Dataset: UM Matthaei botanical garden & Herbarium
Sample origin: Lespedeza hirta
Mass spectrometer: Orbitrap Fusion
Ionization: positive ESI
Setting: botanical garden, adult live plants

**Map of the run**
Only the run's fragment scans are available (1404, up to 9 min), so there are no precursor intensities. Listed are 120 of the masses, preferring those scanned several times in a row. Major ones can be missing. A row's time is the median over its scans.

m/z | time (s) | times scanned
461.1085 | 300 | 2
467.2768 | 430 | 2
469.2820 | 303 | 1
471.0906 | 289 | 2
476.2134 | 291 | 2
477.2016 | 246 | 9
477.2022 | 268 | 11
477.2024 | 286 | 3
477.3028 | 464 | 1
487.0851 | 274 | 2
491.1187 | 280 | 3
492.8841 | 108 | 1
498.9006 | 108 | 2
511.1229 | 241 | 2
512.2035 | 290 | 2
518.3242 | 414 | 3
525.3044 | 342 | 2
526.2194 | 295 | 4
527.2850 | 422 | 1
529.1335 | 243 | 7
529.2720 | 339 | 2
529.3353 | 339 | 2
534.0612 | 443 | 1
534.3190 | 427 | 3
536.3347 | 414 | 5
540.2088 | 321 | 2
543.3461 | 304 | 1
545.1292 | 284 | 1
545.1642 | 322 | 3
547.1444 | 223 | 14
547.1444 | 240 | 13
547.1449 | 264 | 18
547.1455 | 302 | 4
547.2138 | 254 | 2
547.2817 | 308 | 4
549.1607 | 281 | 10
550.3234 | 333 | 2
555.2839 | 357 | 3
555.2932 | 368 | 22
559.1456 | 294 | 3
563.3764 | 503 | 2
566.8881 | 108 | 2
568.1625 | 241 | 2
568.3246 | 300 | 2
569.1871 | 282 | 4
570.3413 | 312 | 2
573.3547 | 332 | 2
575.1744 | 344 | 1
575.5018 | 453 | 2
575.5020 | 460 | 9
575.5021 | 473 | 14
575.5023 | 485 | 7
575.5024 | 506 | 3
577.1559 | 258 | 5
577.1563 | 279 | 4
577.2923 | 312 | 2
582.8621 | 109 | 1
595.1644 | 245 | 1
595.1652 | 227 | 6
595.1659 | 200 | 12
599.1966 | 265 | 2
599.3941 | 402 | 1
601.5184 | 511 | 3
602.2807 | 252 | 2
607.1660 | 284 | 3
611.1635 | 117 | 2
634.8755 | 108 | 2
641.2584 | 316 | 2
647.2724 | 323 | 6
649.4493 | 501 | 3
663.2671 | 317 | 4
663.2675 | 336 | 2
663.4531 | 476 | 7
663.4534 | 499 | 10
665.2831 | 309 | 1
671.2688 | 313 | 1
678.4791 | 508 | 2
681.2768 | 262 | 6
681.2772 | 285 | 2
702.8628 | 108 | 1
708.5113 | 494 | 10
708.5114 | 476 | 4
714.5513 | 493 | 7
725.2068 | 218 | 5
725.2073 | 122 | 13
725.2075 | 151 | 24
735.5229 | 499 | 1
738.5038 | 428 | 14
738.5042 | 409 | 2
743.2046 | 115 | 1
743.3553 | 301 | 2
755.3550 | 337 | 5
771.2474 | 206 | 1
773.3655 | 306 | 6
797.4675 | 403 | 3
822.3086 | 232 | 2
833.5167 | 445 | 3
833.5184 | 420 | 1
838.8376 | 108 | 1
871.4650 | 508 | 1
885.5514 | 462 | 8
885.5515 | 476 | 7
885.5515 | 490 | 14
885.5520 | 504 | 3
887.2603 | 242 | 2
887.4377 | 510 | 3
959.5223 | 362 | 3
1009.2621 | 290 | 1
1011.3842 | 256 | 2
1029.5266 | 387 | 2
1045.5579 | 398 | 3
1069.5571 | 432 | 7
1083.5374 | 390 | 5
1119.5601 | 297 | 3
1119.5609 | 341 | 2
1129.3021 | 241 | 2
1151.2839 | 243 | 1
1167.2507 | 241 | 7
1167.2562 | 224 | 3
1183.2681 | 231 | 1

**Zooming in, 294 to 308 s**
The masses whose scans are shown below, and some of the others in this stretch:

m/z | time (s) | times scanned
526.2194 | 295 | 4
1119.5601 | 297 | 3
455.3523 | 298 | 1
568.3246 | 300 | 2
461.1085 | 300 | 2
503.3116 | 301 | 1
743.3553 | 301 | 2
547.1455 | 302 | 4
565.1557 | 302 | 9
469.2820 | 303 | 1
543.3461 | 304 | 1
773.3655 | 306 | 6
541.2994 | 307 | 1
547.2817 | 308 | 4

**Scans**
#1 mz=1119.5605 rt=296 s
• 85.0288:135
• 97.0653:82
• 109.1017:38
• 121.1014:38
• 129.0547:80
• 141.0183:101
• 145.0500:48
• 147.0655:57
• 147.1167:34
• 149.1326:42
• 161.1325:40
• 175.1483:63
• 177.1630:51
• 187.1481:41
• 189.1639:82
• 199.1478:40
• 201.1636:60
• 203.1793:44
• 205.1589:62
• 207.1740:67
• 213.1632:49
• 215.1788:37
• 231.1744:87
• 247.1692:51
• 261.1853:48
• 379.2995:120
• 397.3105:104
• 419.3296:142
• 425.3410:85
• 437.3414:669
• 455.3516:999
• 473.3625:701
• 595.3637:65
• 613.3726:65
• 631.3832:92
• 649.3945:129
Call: [M+H]+ of C54H86O24; a weak lead is CC1OC(OC2C(OC3C(OC4CCC5(C)C(CCC6(C)C5CC=C5C7CC(C)(COC8OC(CO)C(O)C(O)C8O)CC(=O)C7(C)CCC56C)C4(C)CO)OC(C(=O)O)C(O)C3O)OC(CO)C(O)C2O)C(O)C(O)C1O or something close to it.
Ranked candidates for C54H86O24 [M+H]+: CC1OC(OC2C(OC3C(OC4CCC5(C)C(CCC6(C)C5CC=C5C7CC(C)(COC8OC(CO)C(O)C(O)C8O)CC(=O)C7(C)CCC56C)C4(C)CO)OC(C(=O)O)C(O)C3O)OC(CO)C(O)C2O)C(O)C(O)C1O, p=0.11 | other, p=0.89
Fragment ions: 649.3945 = C36H57O10+ | 631.3832 = C36H55O9+ | 473.3625 = C30H49O4+ | 455.3516 = C30H47O3+ | 437.3414 = C30H45O2+ | 425.3410 = C29H45O2+ | 397.3105 = C27H41O2+ | 379.2995 = C27H39O+ | 261.1853 = C17H25O2+ | 247.1692 = C16H23O2+ | 231.1744 = C16H23O+ | 213.1632 = C16H21+ | 207.1740 = C14H23O+ | 205.1589 = C14H21O+ | 203.1793 = C15H23+ | 201.1636 = C15H21+ | 199.1478 = C15H19+ | 189.1639 = C14H21+ | 187.1481 = C14H19+ | 177.1630 = C13H21+ | 175.1483 = C13H19+ | 161.1325 = C12H17+ | 149.1326 = C11H17+ | 147.0655 = C6H11O4+ | 145.0500 = C6H9O4+ | 141.0183 = C6H5O4+ | 129.0547 = C6H9O3+ | 97.0653 = C6H9O+ | 85.0288 = C4H5O2+

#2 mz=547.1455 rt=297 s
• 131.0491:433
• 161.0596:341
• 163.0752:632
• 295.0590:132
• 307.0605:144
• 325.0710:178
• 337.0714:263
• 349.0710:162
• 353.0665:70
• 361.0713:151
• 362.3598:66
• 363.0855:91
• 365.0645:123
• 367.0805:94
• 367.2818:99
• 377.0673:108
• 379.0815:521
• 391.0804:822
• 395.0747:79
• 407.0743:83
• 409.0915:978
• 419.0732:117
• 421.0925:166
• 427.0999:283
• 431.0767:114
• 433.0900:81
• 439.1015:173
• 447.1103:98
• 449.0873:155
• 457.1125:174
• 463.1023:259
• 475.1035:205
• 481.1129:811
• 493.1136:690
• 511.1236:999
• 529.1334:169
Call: Ion C26H27O13+, likely [M+H]+ of C26H26O13; structure open.
Ranked candidates for C26H28O14 [M+H-H2O]+: Schaftoside, O=c1cc(-c2ccc(O)cc2)oc2c(C3OCC(O)C(O)C3O)c(O)c(C3OC(CO)C(O)C(O)C3O)c(O)c12, p=0.09 | Isoschaftoside, O=c1cc(-c2ccc(O)cc2)oc2c(C3OC(CO)C(O)C(O)C3O)c(O)c(C3OCC(O)C(O)C3O)c(O)c12, p=0.04 | other, p=0.87
Fragment ions: 529.1334 = C26H25O12+ (loss of H2O) | 511.1236 = C26H23O11+ (loss of 2 H2O) | 493.1136 = C26H21O10+ (loss of 3 H2O) | 481.1129 = C25H21O10+ | 475.1035 = C26H19O9+ | 463.1023 = C25H19O9+ | 457.1125 = C23H21O10+ (loss of C3H6O3) | 449.0873 = C24H17O9+ | 439.1015 = C23H19O9+ | 431.0767 = C24H15O8+ | 421.0925 = C23H17O8+ | 409.0915 = C22H17O8+ | 379.0815 = C21H15O7+ | 367.0805 = C20H15O7+ | 365.0645 = C20H13O7+ | 363.0855 = C21H15O6+ | 353.0665 = C19H13O7+ | 349.0710 = C20H13O6+ | 337.0714 = C19H13O6+ | 325.0710 = C18H13O6+ | 307.0605 = C18H11O5+ | 163.0752 = C10H11O2+ | 161.0596 = C10H9O2+ | 131.0491 = C9H7O+

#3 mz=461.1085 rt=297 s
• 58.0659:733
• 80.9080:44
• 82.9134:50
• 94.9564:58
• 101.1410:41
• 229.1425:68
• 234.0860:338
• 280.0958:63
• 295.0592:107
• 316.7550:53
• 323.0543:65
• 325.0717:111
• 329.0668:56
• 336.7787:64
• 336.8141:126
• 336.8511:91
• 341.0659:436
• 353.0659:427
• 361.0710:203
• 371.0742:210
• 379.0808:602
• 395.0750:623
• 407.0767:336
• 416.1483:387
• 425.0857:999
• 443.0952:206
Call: Ion C22H21O11+, likely [M+H]+ of C22H20O11; structure open.
Fragment ions: 425.0857 = C22H17O9+ (loss of 2 H2O) | 407.0767 = C22H15O8+ (loss of 3 H2O) | 395.0750 = C21H15O8+ | 379.0808 = C21H15O7+ | 361.0710 = C21H13O6+ | 353.0659 = C19H13O7+ | 341.0659 = C18H13O7+ | 329.0668 = C17H13O7+ | 325.0717 = C18H13O6+ | 323.0543 = C18H11O6+

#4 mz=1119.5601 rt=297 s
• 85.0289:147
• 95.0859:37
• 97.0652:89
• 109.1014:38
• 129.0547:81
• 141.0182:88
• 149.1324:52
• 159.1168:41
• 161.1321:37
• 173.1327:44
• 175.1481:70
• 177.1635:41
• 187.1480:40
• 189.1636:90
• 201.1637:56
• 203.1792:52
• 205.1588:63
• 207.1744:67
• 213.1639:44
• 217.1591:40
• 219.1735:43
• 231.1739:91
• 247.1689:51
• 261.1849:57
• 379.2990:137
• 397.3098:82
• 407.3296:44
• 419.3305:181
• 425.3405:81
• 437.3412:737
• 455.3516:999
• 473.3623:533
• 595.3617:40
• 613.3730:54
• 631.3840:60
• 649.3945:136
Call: [M+H]+ of C54H86O24; a weak lead is CC1OC(OC2C(OC3C(OC4CCC5(C)C(CCC6(C)C5CC=C5C7CC(C)(COC8OC(CO)C(O)C(O)C8O)CC(=O)C7(C)CCC56C)C4(C)CO)OC(C(=O)O)C(O)C3O)OC(CO)C(O)C2O)C(O)C(O)C1O or something close to it.
Ranked candidates for C54H86O24 [M+H]+: CC1OC(OC2C(OC3C(OC4CCC5(C)C(CCC6(C)C5CC=C5C7CC(C)(COC8OC(CO)C(O)C(O)C8O)CC(=O)C7(C)CCC56C)C4(C)CO)OC(C(=O)O)C(O)C3O)OC(CO)C(O)C2O)C(O)C(O)C1O, p=0.11 | other, p=0.89
Fragment ions: 649.3945 = C36H57O10+ | 631.3840 = C36H55O9+ | 473.3623 = C30H49O4+ | 455.3516 = C30H47O3+ | 437.3412 = C30H45O2+ | 425.3405 = C29H45O2+ | 419.3305 = C30H43O+ | 407.3296 = C29H43O+ | 397.3098 = C27H41O2+ | 379.2990 = C27H39O+ | 261.1849 = C17H25O2+ | 247.1689 = C16H23O2+ | 231.1739 = C16H23O+ | 213.1639 = C16H21+ | 207.1744 = C14H23O+ | 205.1588 = C14H21O+ | 203.1792 = C15H23+ | 201.1637 = C15H21+ | 189.1636 = C14H21+ | 187.1480 = C14H19+ | 177.1635 = C13H21+ | 175.1481 = C13H19+ | 173.1327 = C13H17+ | 159.1168 = C12H15+ | 149.1324 = C11H17+ | 141.0182 = C6H5O4+ | 129.0547 = C6H9O3+ | 97.0652 = C6H9O+ | 85.0289 = C4H5O2+

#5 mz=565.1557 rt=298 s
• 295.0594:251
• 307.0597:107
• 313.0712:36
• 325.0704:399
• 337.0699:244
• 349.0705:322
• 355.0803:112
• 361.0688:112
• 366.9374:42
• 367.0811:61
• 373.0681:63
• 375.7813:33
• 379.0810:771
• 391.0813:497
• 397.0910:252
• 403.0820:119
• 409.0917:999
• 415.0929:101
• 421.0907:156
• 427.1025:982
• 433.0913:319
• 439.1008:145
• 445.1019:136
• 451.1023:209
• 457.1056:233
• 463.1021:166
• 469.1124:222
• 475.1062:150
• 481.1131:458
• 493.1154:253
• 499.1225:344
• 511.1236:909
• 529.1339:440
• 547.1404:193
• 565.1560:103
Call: Level 2: Isoschaftoside | C26H28O14 | [M+H]+ | c12oc(-c3ccc(O)cc3)cc(=O)c1c(O)c(C1OCC(O)C(O)C1O)c(O)c2C1OC(CO)C(O)C(O)C1O Ambiguous: Schaftoside (O=c1cc(-c2ccc(O)cc2)oc2c(C3OCC(O)C(O)C3O)c(O)c(C3OC(CO)C(O)C(O)C3O)c(O)c12) fits too.
Fragment ions: 565.1560 = C26H29O14+ (precursor) | 529.1339 = C26H25O12+ (loss of 2 H2O) | 511.1236 = C26H23O11+ (loss of 3 H2O) | 499.1225 = C25H23O11+ | 493.1154 = C26H21O10+ | 481.1131 = C25H21O10+ | 469.1124 = C24H21O10+ | 463.1021 = C25H19O9+ | 451.1023 = C24H19O9+ | 433.0913 = C24H17O8+ | 427.1025 = C22H19O9+ | 421.0907 = C23H17O8+ | 403.0820 = C23H15O7+ | 397.0910 = C21H17O8+ | 367.0811 = C20H15O7+ | 355.0803 = C19H15O7+ | 337.0699 = C19H13O6+ | 325.0704 = C18H13O6+ | 307.0597 = C18H11O5+ | 295.0594 = C17H11O5+

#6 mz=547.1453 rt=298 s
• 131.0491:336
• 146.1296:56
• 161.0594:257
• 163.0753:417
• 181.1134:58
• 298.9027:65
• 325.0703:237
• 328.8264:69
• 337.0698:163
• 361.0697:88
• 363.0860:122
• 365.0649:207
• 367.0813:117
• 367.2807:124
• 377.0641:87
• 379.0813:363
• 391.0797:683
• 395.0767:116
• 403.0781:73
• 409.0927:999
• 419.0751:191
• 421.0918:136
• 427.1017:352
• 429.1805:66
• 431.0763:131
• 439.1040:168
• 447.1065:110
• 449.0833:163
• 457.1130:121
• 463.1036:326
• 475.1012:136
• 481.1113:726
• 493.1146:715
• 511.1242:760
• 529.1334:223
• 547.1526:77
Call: Ion C26H27O13+, likely [M+H]+ of C26H26O13; structure open. Likely class: Flavonoids.
Ranked candidates for C26H28O14 [M+H-H2O]+: Schaftoside, O=c1cc(-c2ccc(O)cc2)oc2c(C3OCC(O)C(O)C3O)c(O)c(C3OC(CO)C(O)C(O)C3O)c(O)c12, p=0.09 | Isoschaftoside, O=c1cc(-c2ccc(O)cc2)oc2c(C3OC(CO)C(O)C(O)C3O)c(O)c(C3OCC(O)C(O)C3O)c(O)c12, p=0.04 | other, p=0.87
Fragment ions: 529.1334 = C26H25O12+ (loss of H2O) | 511.1242 = C26H23O11+ (loss of 2 H2O) | 493.1146 = C26H21O10+ (loss of 3 H2O) | 475.1012 = C26H19O9+ | 463.1036 = C25H19O9+ | 457.1130 = C23H21O10+ (loss of C3H6O3) | 447.1065 = C25H19O8+ | 439.1040 = C23H19O9+ | 431.0763 = C24H15O8+ | 427.1017 = C22H19O9+ | 421.0918 = C23H17O8+ | 419.0751 = C23H15O8+ | 409.0927 = C22H17O8+ | 395.0767 = C21H15O8+ | 379.0813 = C21H15O7+ | 367.0813 = C20H15O7+ | 365.0649 = C20H13O7+ | 363.0860 = C21H15O6+ | 337.0698 = C19H13O6+ | 325.0703 = C18H13O6+ | 163.0753 = C10H11O2+ | 161.0594 = C10H9O2+ | 131.0491 = C9H7O+

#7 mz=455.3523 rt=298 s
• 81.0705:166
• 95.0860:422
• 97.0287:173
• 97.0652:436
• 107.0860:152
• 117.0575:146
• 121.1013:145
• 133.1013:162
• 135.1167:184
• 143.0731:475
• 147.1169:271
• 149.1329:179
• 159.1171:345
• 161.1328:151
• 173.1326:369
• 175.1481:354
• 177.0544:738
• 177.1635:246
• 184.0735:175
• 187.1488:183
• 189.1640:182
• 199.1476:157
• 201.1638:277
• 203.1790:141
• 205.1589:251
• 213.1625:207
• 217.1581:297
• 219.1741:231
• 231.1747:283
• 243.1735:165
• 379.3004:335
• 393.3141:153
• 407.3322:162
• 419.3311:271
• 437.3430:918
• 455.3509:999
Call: The ion is C30H47O3+.
Fragment ions: 455.3509 = C30H47O3+ (precursor) | 437.3430 = C30H45O2+ (loss of H2O) | 419.3311 = C30H43O+ (loss of 2 H2O) | 407.3322 = C29H43O+ (loss of CH4O2) | 393.3141 = C28H41O+ (loss of C2H6O2) | 379.3004 = C27H39O+ (loss of C3H8O2) | 231.1747 = C16H23O+ | 219.1741 = C15H23O+ | 217.1581 = C15H21O+ | 205.1589 = C14H21O+ | 203.1790 = C15H23+ | 201.1638 = C15H21+ | 199.1476 = C15H19+ | 189.1640 = C14H21+ | 187.1488 = C14H19+ | 177.1635 = C13H21+ | 177.0544 = C10H9O3+ | 175.1481 = C13H19+ | 173.1326 = C13H17+ | 161.1328 = C12H17+ | 159.1171 = C12H15+ | 149.1329 = C11H17+ | 147.1169 = C11H15+ | 135.1167 = C10H15+ | 133.1013 = C10H13+ | 121.1013 = C9H13+ | 107.0860 = C8H11+ | 97.0652 = C6H9O+ | 97.0287 = C5H5O2+ | 95.0860 = C7H11+ | 81.0705 = C6H9+

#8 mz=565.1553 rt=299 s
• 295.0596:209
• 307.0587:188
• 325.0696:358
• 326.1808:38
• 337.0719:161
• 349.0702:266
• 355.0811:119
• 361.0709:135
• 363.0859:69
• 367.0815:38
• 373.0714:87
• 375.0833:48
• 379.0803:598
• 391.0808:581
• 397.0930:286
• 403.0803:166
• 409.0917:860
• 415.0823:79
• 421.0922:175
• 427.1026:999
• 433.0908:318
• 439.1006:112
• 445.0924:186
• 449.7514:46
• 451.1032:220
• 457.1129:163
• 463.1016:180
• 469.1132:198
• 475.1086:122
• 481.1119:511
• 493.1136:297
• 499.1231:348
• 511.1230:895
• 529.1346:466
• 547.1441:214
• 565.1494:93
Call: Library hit: Isoschaftoside; C26H28O14; [M+H]+; O=c1cc(-c2ccc(O)cc2)oc2c(C3OC(CO)C(O)C(O)C3O)c(O)c(C3OCC(O)C(O)C3O)c(O)c12. The spectrum does not separate it from Schaftoside (O=c1cc(-c2ccc(O)cc2)oc2c(C3OCC(O)C(O)C3O)c(O)c(C3OC(CO)C(O)C(O)C3O)c(O)c12).
Fragment ions: 565.1494 = C26H29O14+ (precursor) | 529.1346 = C26H25O12+ (loss of 2 H2O) | 511.1230 = C26H23O11+ (loss of 3 H2O) | 499.1231 = C25H23O11+ | 493.1136 = C26H21O10+ | 481.1119 = C25H21O10+ | 475.1086 = C19H23O14+ (loss of C7H6) | 469.1132 = C24H21O10+ | 463.1016 = C25H19O9+ | 451.1032 = C24H19O9+ | 445.0924 = C25H17O8+ | 433.0908 = C24H17O8+ | 427.1026 = C22H19O9+ | 421.0922 = C23H17O8+ | 403.0803 = C23H15O7+ | 397.0930 = C21H17O8+ | 367.0815 = C20H15O7+ | 355.0811 = C19H15O7+ | 337.0719 = C19H13O6+ | 295.0596 = C17H11O5+

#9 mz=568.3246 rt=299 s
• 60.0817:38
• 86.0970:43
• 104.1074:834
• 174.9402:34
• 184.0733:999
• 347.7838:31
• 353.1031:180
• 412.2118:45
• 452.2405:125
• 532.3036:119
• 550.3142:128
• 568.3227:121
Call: Tentatively the lipid PC 18:1;O2 (C26H50NO10P, [M+H]+).
Fragment ions: 568.3227 = C26H51NO10P+ (precursor) | 550.3142 = C26H49NO9P+ (loss of H2O) | 532.3036 = C26H47NO8P+ (loss of 2 H2O) | 452.2405 = C20H39NO8P+ | 184.0733 = C5H15NO4P+ | 104.1074 = C5H14NO+ | 86.0970 = C5H12N+

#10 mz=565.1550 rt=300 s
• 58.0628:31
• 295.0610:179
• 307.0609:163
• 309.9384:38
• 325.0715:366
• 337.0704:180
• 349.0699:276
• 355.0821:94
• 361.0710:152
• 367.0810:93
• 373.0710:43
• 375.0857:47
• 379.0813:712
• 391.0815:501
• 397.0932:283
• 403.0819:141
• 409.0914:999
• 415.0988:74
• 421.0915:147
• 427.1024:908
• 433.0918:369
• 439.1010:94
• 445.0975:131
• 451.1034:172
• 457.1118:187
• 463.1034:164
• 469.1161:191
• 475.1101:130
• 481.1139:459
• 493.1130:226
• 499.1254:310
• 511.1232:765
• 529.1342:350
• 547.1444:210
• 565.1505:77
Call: [M+H]+, C26H28O14, O=c1cc(-c2ccc(O)cc2)oc2c(C3OC(CO)C(O)C(O)C3O)c(O)c(C3OCC(O)C(O)C3O)c(O)c12, Isoschaftoside [level 2] Ambiguous: Schaftoside (O=c1cc(-c2ccc(O)cc2)oc2c(C3OCC(O)C(O)C3O)c(O)c(C3OC(CO)C(O)C(O)C3O)c(O)c12) fits too.
Fragment ions: 565.1505 = C26H29O14+ (precursor) | 529.1342 = C26H25O12+ (loss of 2 H2O) | 511.1232 = C26H23O11+ (loss of 3 H2O) | 499.1254 = C25H23O11+ | 493.1130 = C26H21O10+ | 481.1139 = C25H21O10+ | 463.1034 = C25H19O9+ | 457.1118 = C23H21O10+ | 451.1034 = C24H19O9+ | 445.0975 = C18H21O13+ | 439.1010 = C23H19O9+ | 433.0918 = C24H17O8+ | 427.1024 = C22H19O9+ | 421.0915 = C23H17O8+ | 403.0819 = C23H15O7+ | 397.0932 = C21H17O8+ | 367.0810 = C20H15O7+ | 355.0821 = C19H15O7+ | 337.0704 = C19H13O6+ | 325.0715 = C18H13O6+ | 307.0609 = C18H11O5+ | 295.0610 = C17H11O5+

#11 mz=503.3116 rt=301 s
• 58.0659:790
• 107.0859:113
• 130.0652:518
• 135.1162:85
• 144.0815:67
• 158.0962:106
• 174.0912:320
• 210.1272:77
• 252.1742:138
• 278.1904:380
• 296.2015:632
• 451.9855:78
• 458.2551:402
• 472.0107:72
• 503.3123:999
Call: Precursor loses C2H7N to 458.2551. By mass alone: 158.0962 C11H12N+, 144.0815 C10H10N+, 130.0652 C9H8N+, 107.0859 C8H11+. No confident formula. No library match.

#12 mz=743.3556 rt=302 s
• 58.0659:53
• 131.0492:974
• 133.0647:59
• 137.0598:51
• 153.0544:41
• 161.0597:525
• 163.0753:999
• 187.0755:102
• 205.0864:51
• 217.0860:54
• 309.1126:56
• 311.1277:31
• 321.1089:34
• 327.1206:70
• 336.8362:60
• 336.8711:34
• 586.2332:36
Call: Tentative formulas, best first: C40H56O11P+ 0.17. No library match.

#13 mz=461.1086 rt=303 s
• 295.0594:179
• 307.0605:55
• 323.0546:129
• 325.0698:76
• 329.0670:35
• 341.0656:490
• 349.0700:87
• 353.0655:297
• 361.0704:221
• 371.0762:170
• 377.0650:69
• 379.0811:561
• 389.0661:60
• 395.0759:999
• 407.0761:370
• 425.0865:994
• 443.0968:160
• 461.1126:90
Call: Ion C22H21O11+, likely [M+H]+ of C22H20O11; structure open.
Fragment ions: 461.1126 = C22H21O11+ (precursor) | 443.0968 = C22H19O10+ (loss of H2O) | 425.0865 = C22H17O9+ (loss of 2 H2O) | 407.0761 = C22H15O8+ (loss of 3 H2O) | 395.0759 = C21H15O8+ | 389.0661 = C22H13O7+ | 379.0811 = C21H15O7+ | 377.0650 = C21H13O7+ | 371.0762 = C19H15O8+ (loss of C3H6O3) | 361.0704 = C21H13O6+ | 353.0655 = C19H13O7+ | 349.0700 = C20H13O6+ | 341.0656 = C18H13O7+ | 325.0698 = C18H13O6+ | 323.0546 = C18H11O6+ | 307.0605 = C18H11O5+ | 295.0594 = C17H11O5+

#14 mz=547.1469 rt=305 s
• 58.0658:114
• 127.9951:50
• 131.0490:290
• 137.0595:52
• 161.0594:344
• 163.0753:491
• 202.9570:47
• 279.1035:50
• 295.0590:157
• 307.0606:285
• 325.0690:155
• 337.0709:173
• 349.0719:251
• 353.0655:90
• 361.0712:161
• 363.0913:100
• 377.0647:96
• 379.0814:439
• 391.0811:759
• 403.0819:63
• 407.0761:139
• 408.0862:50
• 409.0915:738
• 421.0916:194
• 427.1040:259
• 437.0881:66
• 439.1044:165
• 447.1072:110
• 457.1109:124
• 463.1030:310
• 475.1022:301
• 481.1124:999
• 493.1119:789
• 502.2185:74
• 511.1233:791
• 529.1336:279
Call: Ion C26H27O13+, likely [M+H]+ of C26H26O13; structure open.
Ranked candidates for C26H28O14 [M+H-H2O]+: Schaftoside, O=c1cc(-c2ccc(O)cc2)oc2c(C3OCC(O)C(O)C3O)c(O)c(C3OC(CO)C(O)C(O)C3O)c(O)c12, p=0.09 | Isoschaftoside, O=c1cc(-c2ccc(O)cc2)oc2c(C3OC(CO)C(O)C(O)C3O)c(O)c(C3OCC(O)C(O)C3O)c(O)c12, p=0.04 | other, p=0.87
Fragment ions: 529.1336 = C26H25O12+ (loss of H2O) | 511.1233 = C26H23O11+ (loss of 2 H2O) | 493.1119 = C26H21O10+ (loss of 3 H2O) | 481.1124 = C25H21O10+ | 475.1022 = C26H19O9+ | 463.1030 = C25H19O9+ | 447.1072 = C25H19O8+ | 439.1044 = C23H19O9+ | 437.0881 = C23H17O9+ | 427.1040 = C22H19O9+ | 421.0916 = C23H17O8+ | 409.0915 = C22H17O8+ | 403.0819 = C23H15O7+ | 379.0814 = C21H15O7+ | 363.0913 = C14H19O11+ | 353.0655 = C19H13O7+ | 349.0719 = C20H13O6+ | 337.0709 = C19H13O6+ | 307.0606 = C18H11O5+ | 163.0753 = C10H11O2+ | 161.0594 = C10H9O2+ | 137.0595 = C8H9O2+ | 131.0490 = C9H7O+

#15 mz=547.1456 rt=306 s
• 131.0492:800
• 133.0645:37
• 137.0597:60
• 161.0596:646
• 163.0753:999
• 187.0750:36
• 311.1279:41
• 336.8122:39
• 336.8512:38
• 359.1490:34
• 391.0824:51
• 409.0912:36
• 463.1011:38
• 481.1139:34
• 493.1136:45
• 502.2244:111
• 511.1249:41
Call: Ion C26H27O13+, likely [M+H]+ of C26H26O13; structure open. A better scan would help confirm this.
Ranked candidates for C26H28O14 [M+H-H2O]+: Schaftoside, O=c1cc(-c2ccc(O)cc2)oc2c(C3OCC(O)C(O)C3O)c(O)c(C3OC(CO)C(O)C(O)C3O)c(O)c12, p=0.08 | Isoschaftoside, O=c1cc(-c2ccc(O)cc2)oc2c(C3OC(CO)C(O)C(O)C3O)c(O)c(C3OCC(O)C(O)C3O)c(O)c12, p=0.04 | other, p=0.88
Fragment ions: 511.1249 = C26H23O11+ (loss of 2 H2O) | 493.1136 = C26H21O10+ (loss of 3 H2O) | 311.1279 = C19H19O4+ | 163.0753 = C10H11O2+ | 161.0596 = C10H9O2+ | 137.0597 = C8H9O2+ | 131.0492 = C9H7O+

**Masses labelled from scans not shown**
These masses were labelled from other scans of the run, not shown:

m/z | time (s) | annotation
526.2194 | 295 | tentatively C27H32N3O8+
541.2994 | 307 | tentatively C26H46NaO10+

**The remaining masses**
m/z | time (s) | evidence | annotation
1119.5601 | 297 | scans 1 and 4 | tentatively CC1OC(OC2C(OC3C(OC4CCC5(C)C(CCC6(C)C5CC=C5C7CC(C)(COC8OC(CO)C(O)C(O)C8O)CC(=O)C7(C)CCC56C)C4(C)CO)OC(C(=O)O)C(O)C3O)OC(CO)C(O)C2O)C(O)C(O)C1O or an isomer, C54H86O24 [M+H]+
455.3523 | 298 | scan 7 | C30H47O3+
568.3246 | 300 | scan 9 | tentatively PC 18:1;O2, C26H50NO10P [M+H]+
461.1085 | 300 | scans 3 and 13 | probably C22H20O11 [M+H]+
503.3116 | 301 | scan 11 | no label
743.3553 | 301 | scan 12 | no label
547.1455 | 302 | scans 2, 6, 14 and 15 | probably C26H26O13 [M+H]+
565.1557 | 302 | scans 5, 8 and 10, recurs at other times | putatively Isoschaftoside or an isomer, C26H28O14 [M+H]+ (perhaps background, or a peak's tail)
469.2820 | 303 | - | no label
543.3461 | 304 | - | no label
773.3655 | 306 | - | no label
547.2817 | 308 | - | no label